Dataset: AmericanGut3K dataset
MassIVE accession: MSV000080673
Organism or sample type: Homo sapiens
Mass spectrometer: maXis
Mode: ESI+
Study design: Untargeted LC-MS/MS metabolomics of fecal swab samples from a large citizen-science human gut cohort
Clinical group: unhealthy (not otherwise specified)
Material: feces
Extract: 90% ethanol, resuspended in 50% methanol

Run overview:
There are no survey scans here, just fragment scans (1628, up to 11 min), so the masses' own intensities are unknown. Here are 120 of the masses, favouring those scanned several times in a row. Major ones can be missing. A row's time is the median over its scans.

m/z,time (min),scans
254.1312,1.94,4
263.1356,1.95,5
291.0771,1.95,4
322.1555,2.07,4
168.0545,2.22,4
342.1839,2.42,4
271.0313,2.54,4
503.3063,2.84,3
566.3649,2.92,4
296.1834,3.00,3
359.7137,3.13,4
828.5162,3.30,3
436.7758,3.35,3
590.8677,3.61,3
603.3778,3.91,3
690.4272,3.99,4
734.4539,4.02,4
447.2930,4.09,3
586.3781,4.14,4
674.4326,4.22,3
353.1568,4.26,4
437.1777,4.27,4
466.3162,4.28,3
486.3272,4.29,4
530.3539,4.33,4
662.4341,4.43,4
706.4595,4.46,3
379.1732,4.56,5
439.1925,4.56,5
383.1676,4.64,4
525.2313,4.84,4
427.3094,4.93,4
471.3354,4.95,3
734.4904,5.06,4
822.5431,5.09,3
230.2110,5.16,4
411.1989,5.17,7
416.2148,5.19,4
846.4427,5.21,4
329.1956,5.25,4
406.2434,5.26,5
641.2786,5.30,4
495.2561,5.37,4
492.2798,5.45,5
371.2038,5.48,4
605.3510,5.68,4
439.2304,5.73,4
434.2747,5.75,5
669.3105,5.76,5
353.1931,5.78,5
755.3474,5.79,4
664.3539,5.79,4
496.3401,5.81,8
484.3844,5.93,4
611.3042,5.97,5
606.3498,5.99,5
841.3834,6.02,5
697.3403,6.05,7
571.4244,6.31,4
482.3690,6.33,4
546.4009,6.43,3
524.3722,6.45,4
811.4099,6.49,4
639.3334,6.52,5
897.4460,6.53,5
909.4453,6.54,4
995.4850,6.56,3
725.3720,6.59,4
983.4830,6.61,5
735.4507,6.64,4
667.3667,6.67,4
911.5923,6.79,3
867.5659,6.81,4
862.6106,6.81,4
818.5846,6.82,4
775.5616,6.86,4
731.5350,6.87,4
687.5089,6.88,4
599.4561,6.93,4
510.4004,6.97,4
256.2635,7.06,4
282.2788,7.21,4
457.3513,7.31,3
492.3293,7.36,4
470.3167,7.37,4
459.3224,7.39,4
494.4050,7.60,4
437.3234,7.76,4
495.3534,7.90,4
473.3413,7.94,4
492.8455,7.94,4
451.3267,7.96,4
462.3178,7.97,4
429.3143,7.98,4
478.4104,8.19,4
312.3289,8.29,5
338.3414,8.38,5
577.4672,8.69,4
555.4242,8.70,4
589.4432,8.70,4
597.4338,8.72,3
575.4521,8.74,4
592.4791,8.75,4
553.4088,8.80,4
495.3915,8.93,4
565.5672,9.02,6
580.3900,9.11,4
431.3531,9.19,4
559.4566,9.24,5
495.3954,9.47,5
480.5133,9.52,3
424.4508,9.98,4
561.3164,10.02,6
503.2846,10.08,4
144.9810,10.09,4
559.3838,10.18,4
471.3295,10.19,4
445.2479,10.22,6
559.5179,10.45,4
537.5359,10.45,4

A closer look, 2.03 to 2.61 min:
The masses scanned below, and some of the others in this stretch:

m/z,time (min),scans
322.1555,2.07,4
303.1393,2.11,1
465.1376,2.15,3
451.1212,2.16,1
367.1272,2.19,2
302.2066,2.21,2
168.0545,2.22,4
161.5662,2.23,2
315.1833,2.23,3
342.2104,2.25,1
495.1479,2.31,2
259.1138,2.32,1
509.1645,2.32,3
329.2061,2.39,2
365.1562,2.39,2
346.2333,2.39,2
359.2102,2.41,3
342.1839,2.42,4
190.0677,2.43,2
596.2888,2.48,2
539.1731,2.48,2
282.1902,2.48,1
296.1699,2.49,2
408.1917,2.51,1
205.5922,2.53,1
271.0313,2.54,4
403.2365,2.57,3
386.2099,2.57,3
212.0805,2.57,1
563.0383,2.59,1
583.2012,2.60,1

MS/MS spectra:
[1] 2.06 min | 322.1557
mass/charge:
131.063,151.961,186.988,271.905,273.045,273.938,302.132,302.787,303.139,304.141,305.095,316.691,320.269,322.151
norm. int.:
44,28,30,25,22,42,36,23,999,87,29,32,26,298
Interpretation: Ion formula probably C19H20N3O2+. A better scan would help confirm this.

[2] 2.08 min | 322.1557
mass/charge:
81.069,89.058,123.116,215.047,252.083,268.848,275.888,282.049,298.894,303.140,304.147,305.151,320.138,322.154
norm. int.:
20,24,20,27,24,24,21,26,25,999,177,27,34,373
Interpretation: Ion formula probably C19H20N3O2+. A better scan would help confirm this.

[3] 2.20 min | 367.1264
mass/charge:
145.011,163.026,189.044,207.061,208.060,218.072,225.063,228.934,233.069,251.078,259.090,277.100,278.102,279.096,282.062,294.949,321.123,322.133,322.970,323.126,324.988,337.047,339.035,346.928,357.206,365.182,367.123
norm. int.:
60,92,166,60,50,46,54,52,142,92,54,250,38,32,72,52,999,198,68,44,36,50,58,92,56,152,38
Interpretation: Ion formula probably C20H19N2O5+. A better scan would help confirm this. Confidence 0.78.
Peak formulas, by exact mass:
- m/z 208.060 C10H10NO4+ (C10H9NO lost)
- m/z 233.069 C12H11NO4+•
- m/z 321.123 C19H17N2O3+ (CH2O2 lost)

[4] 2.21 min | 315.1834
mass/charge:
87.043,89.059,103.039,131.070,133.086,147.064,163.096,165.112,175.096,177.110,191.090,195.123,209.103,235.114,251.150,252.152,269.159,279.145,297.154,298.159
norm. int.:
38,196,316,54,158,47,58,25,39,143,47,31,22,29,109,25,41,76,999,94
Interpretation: Probably not a sample metabolite as such: magnesium adduct ion, MgC15H31O3S+. Confidence 0.50.

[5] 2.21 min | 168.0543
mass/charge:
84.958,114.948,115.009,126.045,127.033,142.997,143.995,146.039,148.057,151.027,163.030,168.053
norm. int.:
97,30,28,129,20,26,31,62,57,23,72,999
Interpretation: Losses from the precursor: NH3 to 151.027.

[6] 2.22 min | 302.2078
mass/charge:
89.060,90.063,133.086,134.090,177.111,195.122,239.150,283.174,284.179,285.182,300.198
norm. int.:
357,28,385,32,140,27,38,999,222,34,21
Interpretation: Probably not a sample metabolite as such: magnesium adduct ion, MgC16H31O2Na+. Confidence 0.53.

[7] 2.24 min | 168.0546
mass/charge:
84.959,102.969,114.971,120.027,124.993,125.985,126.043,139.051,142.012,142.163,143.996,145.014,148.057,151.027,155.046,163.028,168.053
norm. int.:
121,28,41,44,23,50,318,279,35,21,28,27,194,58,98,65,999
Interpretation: Losses from the precursor: NH3 to 151.027, C2H2O to 126.043.

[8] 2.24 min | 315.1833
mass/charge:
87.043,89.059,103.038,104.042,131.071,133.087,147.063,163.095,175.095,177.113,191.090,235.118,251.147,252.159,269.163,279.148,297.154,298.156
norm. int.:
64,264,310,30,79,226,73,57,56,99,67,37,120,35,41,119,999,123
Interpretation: Probably not a sample metabolite as such: magnesium adduct ion, MgC15H31O3S+. Confidence 0.50.

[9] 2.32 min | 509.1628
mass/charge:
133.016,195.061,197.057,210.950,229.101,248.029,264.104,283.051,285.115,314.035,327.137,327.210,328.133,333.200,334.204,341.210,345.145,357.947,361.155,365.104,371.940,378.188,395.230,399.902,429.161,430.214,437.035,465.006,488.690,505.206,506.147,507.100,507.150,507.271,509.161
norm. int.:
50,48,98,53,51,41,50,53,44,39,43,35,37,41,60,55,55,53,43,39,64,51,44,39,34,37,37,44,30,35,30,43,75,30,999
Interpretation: Ion formula probably C22H30NaO12+. A better scan would help confirm this.

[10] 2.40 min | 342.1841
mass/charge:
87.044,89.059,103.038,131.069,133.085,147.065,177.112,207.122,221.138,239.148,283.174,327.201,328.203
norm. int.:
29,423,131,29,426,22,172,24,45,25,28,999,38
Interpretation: Probably not a sample metabolite as such: magnesium adduct ion, MgC18H28N3S+. Confidence 0.64.

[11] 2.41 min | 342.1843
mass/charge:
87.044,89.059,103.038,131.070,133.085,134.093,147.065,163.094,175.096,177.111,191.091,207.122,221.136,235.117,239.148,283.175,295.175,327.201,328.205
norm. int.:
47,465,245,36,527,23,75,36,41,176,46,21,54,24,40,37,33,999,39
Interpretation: Probably not a sample metabolite as such: magnesium adduct ion, MgC18H28N3S+. Confidence 0.64.

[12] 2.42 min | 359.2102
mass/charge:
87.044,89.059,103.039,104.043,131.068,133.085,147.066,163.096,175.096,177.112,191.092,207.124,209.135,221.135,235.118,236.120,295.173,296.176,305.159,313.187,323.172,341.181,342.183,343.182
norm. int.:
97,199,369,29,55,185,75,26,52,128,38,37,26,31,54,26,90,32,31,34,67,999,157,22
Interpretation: Probably not a sample metabolite as such: magnesium adduct ion, MgC17H35O4S+. Confidence 0.81.

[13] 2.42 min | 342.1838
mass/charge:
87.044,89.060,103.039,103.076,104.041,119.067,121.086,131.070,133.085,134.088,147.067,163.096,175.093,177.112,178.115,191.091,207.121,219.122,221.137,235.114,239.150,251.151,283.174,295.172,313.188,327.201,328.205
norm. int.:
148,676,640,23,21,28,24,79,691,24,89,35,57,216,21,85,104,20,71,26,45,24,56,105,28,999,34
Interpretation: Probably not a sample metabolite as such: magnesium adduct ion, MgC18H28N3S+. Confidence 0.64.

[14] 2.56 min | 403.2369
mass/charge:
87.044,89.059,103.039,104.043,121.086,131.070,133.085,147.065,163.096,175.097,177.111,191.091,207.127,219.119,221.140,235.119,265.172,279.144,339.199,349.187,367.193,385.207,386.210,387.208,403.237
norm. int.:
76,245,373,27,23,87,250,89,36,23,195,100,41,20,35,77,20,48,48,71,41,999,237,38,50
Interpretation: Probably not a sample metabolite as such: magnesium adduct ion, MgC14H36N4O6Na+. Confidence 0.73.

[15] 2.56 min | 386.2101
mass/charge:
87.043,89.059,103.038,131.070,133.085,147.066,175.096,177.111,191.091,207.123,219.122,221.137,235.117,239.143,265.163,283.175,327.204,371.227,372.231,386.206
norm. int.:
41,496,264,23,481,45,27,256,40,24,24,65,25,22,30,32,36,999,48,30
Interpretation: Probably not a sample metabolite as such: magnesium adduct ion, MgC13H34N2O9+. A better scan would help confirm this. Confidence 0.73.

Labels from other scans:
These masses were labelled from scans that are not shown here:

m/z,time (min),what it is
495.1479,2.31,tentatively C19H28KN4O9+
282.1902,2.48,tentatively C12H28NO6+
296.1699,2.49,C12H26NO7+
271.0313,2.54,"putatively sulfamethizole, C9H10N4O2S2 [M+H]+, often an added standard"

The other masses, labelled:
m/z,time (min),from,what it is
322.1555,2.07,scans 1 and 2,tentatively C19H20N3O2+
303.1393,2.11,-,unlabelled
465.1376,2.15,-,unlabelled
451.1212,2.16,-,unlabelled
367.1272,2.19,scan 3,tentatively C20H19N2O5+
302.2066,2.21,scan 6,probably a magnesium adduct ion
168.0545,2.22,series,"probably a PEG-type polymer or detergent, in a series with steps of C2H4O"
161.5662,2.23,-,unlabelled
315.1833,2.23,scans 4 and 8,probably a magnesium adduct ion
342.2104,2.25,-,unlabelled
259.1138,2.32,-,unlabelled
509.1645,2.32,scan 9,tentatively C22H30NaO12+
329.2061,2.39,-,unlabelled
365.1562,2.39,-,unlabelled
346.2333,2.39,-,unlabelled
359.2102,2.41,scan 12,probably a magnesium adduct ion
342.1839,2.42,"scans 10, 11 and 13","probably a magnesium adduct ion, in a PEG-type series, so probably a contaminant"
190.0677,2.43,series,"probably a PEG-type polymer or detergent, in a series with steps of C2H4O"
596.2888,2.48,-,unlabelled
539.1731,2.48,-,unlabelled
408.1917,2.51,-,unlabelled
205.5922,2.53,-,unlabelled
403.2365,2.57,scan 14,probably a magnesium adduct ion
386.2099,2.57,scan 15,"probably a magnesium adduct ion, in a PEG-type series, so probably a contaminant"
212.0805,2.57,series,"probably a PEG-type polymer or detergent, in a series with steps of C2H4O"
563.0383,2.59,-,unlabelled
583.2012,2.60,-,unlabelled